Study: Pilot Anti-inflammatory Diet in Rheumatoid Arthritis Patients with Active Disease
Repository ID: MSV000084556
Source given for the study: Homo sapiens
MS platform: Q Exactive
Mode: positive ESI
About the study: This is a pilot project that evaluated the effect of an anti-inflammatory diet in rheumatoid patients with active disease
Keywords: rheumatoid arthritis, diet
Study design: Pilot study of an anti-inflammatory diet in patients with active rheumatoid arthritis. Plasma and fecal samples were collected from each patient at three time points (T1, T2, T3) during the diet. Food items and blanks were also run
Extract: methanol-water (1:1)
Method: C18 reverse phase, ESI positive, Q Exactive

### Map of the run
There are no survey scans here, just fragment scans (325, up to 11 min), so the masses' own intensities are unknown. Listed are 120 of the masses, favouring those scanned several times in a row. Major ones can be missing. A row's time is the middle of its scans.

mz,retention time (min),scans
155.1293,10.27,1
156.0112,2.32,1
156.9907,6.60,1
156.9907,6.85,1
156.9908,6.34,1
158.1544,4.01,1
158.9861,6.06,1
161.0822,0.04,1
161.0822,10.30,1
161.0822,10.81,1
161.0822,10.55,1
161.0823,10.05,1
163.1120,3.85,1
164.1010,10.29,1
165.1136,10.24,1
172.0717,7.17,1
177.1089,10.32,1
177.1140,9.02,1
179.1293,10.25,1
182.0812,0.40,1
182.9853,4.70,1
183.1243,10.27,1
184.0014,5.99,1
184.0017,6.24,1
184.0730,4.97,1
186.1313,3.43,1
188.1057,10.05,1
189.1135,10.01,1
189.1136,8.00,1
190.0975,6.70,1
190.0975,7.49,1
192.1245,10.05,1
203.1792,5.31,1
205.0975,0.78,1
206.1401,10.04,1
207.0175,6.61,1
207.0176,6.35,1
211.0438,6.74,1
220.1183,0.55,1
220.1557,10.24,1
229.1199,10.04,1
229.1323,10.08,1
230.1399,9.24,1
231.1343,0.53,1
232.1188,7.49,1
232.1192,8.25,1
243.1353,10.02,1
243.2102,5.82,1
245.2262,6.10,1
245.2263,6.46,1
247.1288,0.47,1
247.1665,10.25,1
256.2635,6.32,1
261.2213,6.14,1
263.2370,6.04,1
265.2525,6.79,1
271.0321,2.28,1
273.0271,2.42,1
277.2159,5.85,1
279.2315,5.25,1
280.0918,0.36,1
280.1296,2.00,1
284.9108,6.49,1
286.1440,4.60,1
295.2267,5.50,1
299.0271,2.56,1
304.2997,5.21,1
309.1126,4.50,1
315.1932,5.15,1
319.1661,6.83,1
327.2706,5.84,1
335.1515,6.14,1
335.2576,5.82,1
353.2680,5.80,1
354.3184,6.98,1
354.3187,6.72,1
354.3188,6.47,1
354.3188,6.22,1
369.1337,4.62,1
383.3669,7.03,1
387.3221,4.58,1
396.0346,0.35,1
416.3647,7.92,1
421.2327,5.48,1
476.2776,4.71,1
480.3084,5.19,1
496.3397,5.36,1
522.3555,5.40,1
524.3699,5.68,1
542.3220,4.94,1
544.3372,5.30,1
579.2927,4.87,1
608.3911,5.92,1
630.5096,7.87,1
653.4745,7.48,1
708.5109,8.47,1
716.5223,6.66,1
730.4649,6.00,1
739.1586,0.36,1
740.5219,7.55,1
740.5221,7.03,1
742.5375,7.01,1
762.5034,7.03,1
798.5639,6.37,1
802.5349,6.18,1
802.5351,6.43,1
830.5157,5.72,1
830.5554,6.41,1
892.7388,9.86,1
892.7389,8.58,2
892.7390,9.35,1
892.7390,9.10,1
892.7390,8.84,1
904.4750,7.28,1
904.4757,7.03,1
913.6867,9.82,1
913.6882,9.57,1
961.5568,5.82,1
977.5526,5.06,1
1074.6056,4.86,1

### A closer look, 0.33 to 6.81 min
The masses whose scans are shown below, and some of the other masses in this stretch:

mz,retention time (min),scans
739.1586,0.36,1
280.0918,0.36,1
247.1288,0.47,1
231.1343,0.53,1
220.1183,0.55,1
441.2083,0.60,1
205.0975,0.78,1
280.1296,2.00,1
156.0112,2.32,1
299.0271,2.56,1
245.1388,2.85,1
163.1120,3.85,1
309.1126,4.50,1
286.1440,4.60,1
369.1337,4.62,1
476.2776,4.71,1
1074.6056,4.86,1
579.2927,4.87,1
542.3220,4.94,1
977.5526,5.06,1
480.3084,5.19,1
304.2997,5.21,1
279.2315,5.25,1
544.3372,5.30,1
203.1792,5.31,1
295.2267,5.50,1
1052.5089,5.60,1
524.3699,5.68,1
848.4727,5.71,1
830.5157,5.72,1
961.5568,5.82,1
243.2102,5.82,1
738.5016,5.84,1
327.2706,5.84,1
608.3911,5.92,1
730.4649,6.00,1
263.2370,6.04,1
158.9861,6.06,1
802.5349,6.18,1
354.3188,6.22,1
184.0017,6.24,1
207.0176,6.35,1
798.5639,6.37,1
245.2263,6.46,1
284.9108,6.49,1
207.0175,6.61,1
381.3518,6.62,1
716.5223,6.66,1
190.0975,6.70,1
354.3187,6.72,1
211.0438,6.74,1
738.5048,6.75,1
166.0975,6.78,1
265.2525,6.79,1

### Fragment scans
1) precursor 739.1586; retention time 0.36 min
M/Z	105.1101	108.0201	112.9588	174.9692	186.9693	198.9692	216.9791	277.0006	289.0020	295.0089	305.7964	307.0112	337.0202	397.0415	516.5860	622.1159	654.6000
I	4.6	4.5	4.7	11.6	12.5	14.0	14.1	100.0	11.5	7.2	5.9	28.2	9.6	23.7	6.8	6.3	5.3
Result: No annotation.

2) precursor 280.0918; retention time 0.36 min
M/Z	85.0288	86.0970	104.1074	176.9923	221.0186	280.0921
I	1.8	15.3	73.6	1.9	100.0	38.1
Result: Glycero-3-phosphocholine, C[N+](C)(C)CCOP(=O)([O-])OCC(O)CO; C8H20NO6P, [M+Na]+. No standard was run. Likely class: Glycerophospholipids.
Peak formulas, by exact mass:
  86.0970 C5H12N+ loss of C3H8NaO6P
  104.1074 C5H14NO+ choline
  221.0186 C5H11NaO6P+ loss of C3H9N
  280.0921 C8H20NNaO6P+ precursor
Possible structures for C8H20NO6P [M+Na]+ (probability):
  Glycero-3-phosphocholine, C[N+](C)(C)CCOP(=O)([O-])OCC(O)CO: 98%
  something else: 2%

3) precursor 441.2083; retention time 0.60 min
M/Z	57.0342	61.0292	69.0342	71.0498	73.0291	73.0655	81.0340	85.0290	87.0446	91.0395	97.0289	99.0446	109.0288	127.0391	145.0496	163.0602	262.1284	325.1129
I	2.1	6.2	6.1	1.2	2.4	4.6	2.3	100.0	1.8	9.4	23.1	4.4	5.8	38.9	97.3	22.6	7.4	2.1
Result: C17H33N2O11+; most likely C17H29NO11 as [M+NH4]+. No structure assigned. Likely class: Organooxygen compounds.
Peak formulas, by exact mass:
  61.0292 C2H5O2+
  69.0342 C4H5O+
  73.0655 C4H9O+
  85.0290 C4H5O2+
  91.0395 C3H7O3+
  97.0289 C5H5O2+
  99.0446 C5H7O2+
  109.0288 C6H5O2+
  127.0391 C6H7O3+
  145.0496 C6H9O4+
  163.0602 C6H11O5+
  262.1284 C11H20NO6+ loss of C6H13NO5
Possible structures for C17H29NO11 [M+NH4]+ (probability):
  Neolinustatin, CCC(C)(C#N)OC1OC(COC2OC(CO)C(O)C(O)C2O)C(O)C(O)C1O: 15%
  something else: 85%

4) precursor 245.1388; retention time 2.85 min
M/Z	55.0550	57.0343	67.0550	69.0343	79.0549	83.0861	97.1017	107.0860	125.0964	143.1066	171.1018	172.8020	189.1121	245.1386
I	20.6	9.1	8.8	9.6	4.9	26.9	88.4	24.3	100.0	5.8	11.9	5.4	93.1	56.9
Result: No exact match. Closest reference: Diethyl 2-methyl-3-oxosuccinate, CCOC(=O)C(=O)C(C)C(=O)OCC ([M+H]+ 203.0914), shifted by +42.0470 (+C3H6). That gives C12H20O5 ([M+H]+). The scaffold is a hypothesis.
Peak formulas, by exact mass:
  55.0550 C4H7+ loss of C8H14O5
  57.0343 C3H5O+ loss of C9H16O4
  67.0550 C5H7+ loss of C7H14O5
  69.0343 C4H5O+ loss of C8H16O4
  79.0549 C6H7+ loss of C6H14O5
  83.0861 C6H11+ loss of C6H10O5
  97.1017 C7H13+ loss of C5H8O5
  107.0860 C8H11+ loss of C4H10O5
  125.0964 C8H13O+ loss of C4H8O4
  171.1018 C9H15O3+ loss of C3H6O2
  189.1121 C9H17O4+ loss of C3H4O
  245.1386 C12H21O5+ precursor

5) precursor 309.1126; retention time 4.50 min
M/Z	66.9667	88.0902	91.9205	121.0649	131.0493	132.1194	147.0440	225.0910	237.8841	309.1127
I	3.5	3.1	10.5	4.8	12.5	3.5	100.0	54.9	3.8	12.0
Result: [M+H]+ of C19H16O4, probably Bisdemethoxycurcumin, O=C(C=Cc1ccc(O)cc1)CC(=O)C=Cc1ccc(O)cc1.
Peak formulas, by exact mass:
  121.0649 C8H9O+ loss of C11H8O3
  131.0493 C9H7O+ loss of C10H10O3
  147.0440 C9H7O2+ coumaroyl acylium
  225.0910 C15H13O2+ loss of C4H4O2
  309.1127 C19H17O4+ precursor
Possible structures for C19H16O4 [M+H]+ (probability):
  Bisdemethoxycurcumin, O=C(C=Cc1ccc(O)cc1)CC(=O)C=Cc1ccc(O)cc1: 79%
  something else: 21%

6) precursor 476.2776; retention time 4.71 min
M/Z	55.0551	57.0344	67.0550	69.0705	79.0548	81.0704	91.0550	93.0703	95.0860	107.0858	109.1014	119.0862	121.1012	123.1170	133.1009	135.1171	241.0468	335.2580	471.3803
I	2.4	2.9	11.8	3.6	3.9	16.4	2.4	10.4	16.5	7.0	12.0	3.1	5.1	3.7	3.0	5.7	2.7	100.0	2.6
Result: Fragments are those of a lysophosphatidylethanolamine. Mass fits LPE 18:3, C23H42NO7P, as [M+H]+. Double-bond position and branching are not determined.
Peak formulas, by exact mass:
  67.0550 C5H7+
  81.0704 C6H9+
  93.0703 C7H9+
  95.0860 C7H11+
  107.0858 C8H11+
  109.1014 C8H13+
  121.1012 C9H13+
  135.1171 C10H15+
  335.2580 C21H35O3+ loss of C2H8NO4P

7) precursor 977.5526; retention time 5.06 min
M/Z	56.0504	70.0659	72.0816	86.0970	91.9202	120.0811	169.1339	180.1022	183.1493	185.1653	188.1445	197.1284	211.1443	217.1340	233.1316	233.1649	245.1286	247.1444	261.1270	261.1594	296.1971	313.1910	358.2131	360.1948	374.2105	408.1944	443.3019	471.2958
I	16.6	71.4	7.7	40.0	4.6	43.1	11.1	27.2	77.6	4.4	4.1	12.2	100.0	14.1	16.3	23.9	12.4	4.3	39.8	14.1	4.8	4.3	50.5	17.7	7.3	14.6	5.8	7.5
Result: C51H77N8O9S+; most likely C51H76N8O9S as [M+H]+. No structure assigned.
Peak formulas, by exact mass:
  56.0504 C3H6N+
  70.0659 C4H8N+
  72.0816 C4H10N+
  86.0970 C5H12N+
  120.0811 C8H10N+
  169.1339 C9H17N2O+
  183.1493 C10H19N2O+
  185.1653 C10H21N2O+
  188.1445 C13H18N+
  197.1284 C10H17N2O2+
  211.1443 C11H19N2O2+
  217.1340 C13H17N2O+
  233.1316 C10H21N2O2S+
  233.1649 C14H21N2O+
  245.1286 C14H17N2O2+
  296.1971 C15H26N3O3+
Possible structures for C51H76N8O9S [M+H]+ (probability):
  Cyclolinopeptide E, CCC(C)C1NC(=O)C(Cc2ccccc2)NC(=O)C(C(C)CC)NC(=O)C2CCCN2C(=O)C(Cc2ccccc2)NC(=O)C(C(C)C)NC(=O)C(C(C)CC)NC(=O)C(CC[S+](C)[O-])NC1=O: 19%
  CCC(C)C1N=C(O)C(Cc2ccccc2)N=C(O)C(CC(C)C)N=C(O)C2CCCN2C(=O)C(Cc2ccccc2)N=C(O)C(C(C)C)N=C(O)C(CC(C)C)N=C(O)C(CC[S+](C)[O-])N=C1O: 19%
  something else: 62%

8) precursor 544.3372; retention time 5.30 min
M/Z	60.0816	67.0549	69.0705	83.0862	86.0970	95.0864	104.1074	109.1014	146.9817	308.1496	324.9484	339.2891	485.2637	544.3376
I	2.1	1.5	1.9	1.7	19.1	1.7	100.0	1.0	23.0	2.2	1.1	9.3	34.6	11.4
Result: Lipid LPC 18:1 (C26H52NO7P, [M+Na]+), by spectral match.
Peak formulas, by exact mass:
  83.0862 C6H11+
  86.0970 C5H12N+
  95.0864 C7H11+
  104.1074 C5H14NO+
  109.1014 C8H13+
  146.9817 C2H5NaO4P+
  485.2637 C23H43NaO7P+ loss of C3H9N
  544.3376 C26H52NNaO7P+ precursor

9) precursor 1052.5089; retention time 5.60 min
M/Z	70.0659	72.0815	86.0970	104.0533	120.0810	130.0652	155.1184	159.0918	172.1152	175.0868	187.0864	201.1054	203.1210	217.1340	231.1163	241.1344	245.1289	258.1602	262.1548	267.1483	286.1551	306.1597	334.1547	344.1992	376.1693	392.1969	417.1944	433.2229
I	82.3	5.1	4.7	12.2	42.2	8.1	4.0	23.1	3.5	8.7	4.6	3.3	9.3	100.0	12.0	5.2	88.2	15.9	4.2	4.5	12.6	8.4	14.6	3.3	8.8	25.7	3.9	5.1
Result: Composition C55H74N9O8S2+; not identified further.
Peak formulas, by exact mass:
  70.0659 C4H8N+
  72.0815 C4H10N+
  86.0970 C5H12N+
  104.0533 C4H10NS+
  120.0810 C8H10N+
  130.0652 C9H8N+
  155.1184 C8H15N2O+
  159.0918 C10H11N2+
  175.0868 C10H11N2O+
  187.0864 C11H11N2O+
  203.1210 C9H19N2OS+
  217.1340 C13H17N2O+
  258.1602 C15H20N3O+

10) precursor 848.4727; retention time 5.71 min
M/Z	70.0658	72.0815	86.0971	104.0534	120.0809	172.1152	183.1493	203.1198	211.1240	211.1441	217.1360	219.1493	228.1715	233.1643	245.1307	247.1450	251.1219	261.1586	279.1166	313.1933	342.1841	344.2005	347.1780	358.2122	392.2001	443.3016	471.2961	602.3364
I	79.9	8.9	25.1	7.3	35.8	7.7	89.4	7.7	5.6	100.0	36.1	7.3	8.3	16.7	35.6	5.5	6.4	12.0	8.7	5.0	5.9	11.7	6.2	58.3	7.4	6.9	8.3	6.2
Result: Small ions: 120.0809 C8H10N+, 86.0971 C5H12N+, 72.0815 C4H10N+, 70.0658 C4H8N+. Possible markers: 120.0809 (phenylalanine immonium), 86.0971 (leucine or isoleucine immonium), 70.0658 (proline immonium).

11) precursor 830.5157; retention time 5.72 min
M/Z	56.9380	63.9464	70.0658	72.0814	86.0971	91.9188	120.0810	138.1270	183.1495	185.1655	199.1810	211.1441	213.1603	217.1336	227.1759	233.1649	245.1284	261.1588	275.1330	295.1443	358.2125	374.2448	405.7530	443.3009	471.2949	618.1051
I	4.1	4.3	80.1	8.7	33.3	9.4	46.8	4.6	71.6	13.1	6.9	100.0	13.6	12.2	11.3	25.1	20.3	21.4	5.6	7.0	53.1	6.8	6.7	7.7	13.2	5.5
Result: Small ions: 120.0810 C8H10N+, 86.0971 C5H12N+, 72.0814 C4H10N+, 70.0658 C4H8N+. Possible markers: 120.0810 (phenylalanine immonium), 86.0971 (leucine or isoleucine immonium), 70.0658 (proline immonium).

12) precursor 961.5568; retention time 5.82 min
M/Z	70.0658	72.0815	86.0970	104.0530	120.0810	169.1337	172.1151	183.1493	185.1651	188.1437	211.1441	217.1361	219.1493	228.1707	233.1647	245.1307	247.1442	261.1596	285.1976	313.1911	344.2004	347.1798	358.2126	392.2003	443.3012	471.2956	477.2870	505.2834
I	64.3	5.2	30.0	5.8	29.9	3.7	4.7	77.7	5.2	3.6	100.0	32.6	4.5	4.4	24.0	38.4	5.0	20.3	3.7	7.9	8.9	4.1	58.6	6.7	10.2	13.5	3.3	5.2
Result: C51H77N8O8S+; most likely C51H76N8O8S as [M+H]+. No structure assigned.
Peak formulas, by exact mass:
  70.0658 C4H8N+
  72.0815 C4H10N+
  86.0970 C5H12N+
  104.0530 C4H10NS+
  120.0810 C8H10N+
  172.1151 C9H18NS+
  183.1493 C10H19N2O+
  185.1651 C10H21N2O+
  211.1441 C11H19N2O2+
  219.1493 C13H19N2O+
  228.1707 C11H22N3O2+
  233.1647 C14H21N2O+
  247.1442 C14H19N2O2+
  261.1596 C15H21N2O2+

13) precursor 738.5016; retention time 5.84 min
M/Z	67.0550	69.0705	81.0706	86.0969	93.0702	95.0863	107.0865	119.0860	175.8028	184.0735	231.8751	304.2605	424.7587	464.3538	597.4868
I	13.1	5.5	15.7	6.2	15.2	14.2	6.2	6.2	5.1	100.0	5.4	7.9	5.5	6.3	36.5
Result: Small ions: 119.0860 C9H11+, 107.0865 C8H11+, 95.0863 C7H11+, 93.0702 C7H9+, 86.0969 C5H12N+, 81.0706 C6H9+, 69.0705 C5H9+, 67.0550 C5H7+.

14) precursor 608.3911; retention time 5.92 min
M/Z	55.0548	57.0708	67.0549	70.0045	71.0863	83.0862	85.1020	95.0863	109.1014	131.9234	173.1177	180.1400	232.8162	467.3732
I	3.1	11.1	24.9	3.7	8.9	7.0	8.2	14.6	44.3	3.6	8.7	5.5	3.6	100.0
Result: Composition C30H59NO9P+; not identified further. Likely class: Glycerophospholipids.
Peak formulas, by exact mass:
  57.0708 C4H9+
  67.0549 C5H7+
  71.0863 C5H11+
  83.0862 C6H11+
  85.1020 C6H13+
  95.0863 C7H11+
  109.1014 C8H13+
  173.1177 C9H17O3+
  467.3732 C28H51O5+ loss of C2H8NO4P

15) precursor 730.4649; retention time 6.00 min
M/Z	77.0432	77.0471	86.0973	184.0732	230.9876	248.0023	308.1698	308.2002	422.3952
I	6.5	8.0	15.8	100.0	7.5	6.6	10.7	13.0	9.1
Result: Probably PS 32:3, C38H68NO10P, as [M+H]+.
Peak formulas, by exact mass:
  86.0973 C5H12N+
  184.0732 C5H15NO4P+
  308.2002 C14H31NO4P+

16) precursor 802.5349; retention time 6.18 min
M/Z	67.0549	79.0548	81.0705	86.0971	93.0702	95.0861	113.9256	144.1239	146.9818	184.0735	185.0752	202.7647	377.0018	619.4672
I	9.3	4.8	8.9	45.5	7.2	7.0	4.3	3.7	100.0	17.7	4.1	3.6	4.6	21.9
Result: Probably PC 36:5, C44H78NO8P, as [M+Na]+.
Peak formulas, by exact mass:
  67.0549 C5H7+
  79.0548 C6H7+
  81.0705 C6H9+
  86.0971 C5H12N+
  93.0702 C7H9+
  95.0861 C7H11+
  146.9818 C2H5NaO4P+

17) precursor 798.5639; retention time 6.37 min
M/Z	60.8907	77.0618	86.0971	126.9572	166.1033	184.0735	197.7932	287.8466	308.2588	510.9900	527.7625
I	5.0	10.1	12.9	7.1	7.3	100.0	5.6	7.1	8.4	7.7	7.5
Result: Probably PC 36:4;O, C44H80NO9P, as [M+H]+.
Peak formulas, by exact mass:
  86.0971 C5H12N+
  184.0735 C5H15NO4P+
  308.2588 C19H34NO2+

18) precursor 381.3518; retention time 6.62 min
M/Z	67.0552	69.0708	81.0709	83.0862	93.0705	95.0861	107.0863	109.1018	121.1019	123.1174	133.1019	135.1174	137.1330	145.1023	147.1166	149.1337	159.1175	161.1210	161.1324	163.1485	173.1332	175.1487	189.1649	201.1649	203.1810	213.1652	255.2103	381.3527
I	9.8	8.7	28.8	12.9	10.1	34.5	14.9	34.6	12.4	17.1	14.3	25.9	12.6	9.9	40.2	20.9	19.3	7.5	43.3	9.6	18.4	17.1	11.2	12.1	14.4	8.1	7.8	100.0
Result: Composition C28H45+; not identified further.
Peak formulas, by exact mass:
  67.0552 C5H7+
  69.0708 C5H9+
  81.0709 C6H9+
  83.0862 C6H11+
  93.0705 C7H9+
  95.0861 C7H11+
  107.0863 C8H11+
  109.1018 C8H13+
  121.1019 C9H13+
  123.1174 C9H15+
  133.1019 C10H13+
  135.1174 C10H15+
  137.1330 C10H17+
  145.1023 C11H13+
  147.1166 C11H15+
  149.1337 C11H17+
  159.1175 C12H15+
  161.1324 C12H17+
  163.1485 C12H19+
  173.1332 C13H17+
  175.1487 C13H19+
  189.1649 C14H21+ loss of C14H24
  201.1649 C15H21+ loss of C13H24
  213.1652 C16H21+ loss of C12H24
  255.2103 C19H27+ loss of C9H18
  381.3527 C28H45+ precursor

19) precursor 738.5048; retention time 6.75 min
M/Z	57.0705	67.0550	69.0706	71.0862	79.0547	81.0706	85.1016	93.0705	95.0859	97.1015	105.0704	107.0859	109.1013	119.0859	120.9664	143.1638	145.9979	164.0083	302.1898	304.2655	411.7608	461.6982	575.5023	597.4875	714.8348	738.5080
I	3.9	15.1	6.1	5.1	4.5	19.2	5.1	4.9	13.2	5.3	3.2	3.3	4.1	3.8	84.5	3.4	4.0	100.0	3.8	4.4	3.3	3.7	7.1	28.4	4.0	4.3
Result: C39H74NNaO8P+; most likely C39H74NO8P as [M+Na]+. No structure assigned. Likely class: Glycerophospholipids.
Peak formulas, by exact mass:
  67.0550 C5H7+
  69.0706 C5H9+
  71.0862 C5H11+
  79.0547 C6H7+
  81.0706 C6H9+
  85.1016 C6H13+
  93.0705 C7H9+
  95.0859 C7H11+
  97.1015 C7H13+
  109.1013 C8H13+
  145.9979 C2H6NNaO3P+
  164.0083 C2H8NNaO4P+
  304.2655 C20H34NO+
  575.5023 C35H68NaO4+ loss of C4H6NO4P
  738.5080 C39H74NNaO8P+ precursor

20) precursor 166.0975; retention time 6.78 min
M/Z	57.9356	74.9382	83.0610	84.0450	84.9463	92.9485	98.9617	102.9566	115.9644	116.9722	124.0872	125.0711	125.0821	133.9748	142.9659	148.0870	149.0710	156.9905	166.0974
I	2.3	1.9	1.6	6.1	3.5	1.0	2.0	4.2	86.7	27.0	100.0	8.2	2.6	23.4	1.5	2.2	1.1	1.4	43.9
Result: Composition C8H12N3O+; not identified further. A better scan would help confirm this.

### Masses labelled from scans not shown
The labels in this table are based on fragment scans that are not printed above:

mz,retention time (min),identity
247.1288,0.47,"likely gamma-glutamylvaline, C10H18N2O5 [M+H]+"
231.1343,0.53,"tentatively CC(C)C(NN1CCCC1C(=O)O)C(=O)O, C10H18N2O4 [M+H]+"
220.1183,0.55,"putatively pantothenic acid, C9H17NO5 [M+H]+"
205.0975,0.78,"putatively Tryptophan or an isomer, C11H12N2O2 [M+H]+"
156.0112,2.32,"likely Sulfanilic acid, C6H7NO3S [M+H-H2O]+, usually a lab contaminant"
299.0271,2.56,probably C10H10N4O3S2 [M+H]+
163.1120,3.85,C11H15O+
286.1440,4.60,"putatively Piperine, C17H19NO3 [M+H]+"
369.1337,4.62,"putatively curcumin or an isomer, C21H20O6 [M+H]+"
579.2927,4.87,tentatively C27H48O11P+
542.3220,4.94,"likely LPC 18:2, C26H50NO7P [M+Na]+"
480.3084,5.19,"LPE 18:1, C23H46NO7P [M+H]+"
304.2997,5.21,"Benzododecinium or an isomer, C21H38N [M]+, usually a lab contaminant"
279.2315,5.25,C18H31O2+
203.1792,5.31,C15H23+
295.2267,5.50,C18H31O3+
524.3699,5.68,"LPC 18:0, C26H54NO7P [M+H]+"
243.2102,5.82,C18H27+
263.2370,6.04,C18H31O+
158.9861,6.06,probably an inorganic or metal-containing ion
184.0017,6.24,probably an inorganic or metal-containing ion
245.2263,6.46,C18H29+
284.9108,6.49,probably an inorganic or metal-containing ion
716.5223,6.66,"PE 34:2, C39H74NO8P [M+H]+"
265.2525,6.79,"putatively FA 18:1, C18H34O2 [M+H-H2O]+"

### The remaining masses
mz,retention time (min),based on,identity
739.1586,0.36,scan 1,unassigned
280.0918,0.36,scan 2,"Glycero-3-phosphocholine, C8H20NO6P [M+Na]+"
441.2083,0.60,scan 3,probably C17H29NO11 [M+NH4]+
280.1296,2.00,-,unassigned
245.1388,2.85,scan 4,probably C12H20O5 [M+H]+
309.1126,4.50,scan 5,"likely Bisdemethoxycurcumin, C19H16O4 [M+H]+"
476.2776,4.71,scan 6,"LPE 18:3, C23H42NO7P [M+H]+"
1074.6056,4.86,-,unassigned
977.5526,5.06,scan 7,probably C51H76N8O9S [M+H]+
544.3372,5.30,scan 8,"putatively LPC 18:1, C26H52NO7P [M+Na]+"
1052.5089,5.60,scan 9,C55H74N9O8S2+
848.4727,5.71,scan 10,unassigned
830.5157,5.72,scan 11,unassigned
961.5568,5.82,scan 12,probably C51H76N8O8S [M+H]+
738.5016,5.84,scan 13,unassigned
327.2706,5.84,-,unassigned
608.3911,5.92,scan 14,C30H59NO9P+
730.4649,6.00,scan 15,"likely PS 32:3, C38H68NO10P [M+H]+"
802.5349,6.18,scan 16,"likely PC 36:5, C44H78NO8P [M+Na]+"
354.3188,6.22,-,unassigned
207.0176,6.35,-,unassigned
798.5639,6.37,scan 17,"likely PC 36:4;O, C44H80NO9P [M+H]+"
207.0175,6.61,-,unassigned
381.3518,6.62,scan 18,C28H45+
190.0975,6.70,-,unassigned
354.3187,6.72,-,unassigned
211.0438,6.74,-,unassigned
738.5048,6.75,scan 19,probably C39H74NO8P [M+Na]+
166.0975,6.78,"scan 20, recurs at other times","probably C8H12N3O+ (perhaps background, or a peak's tail)"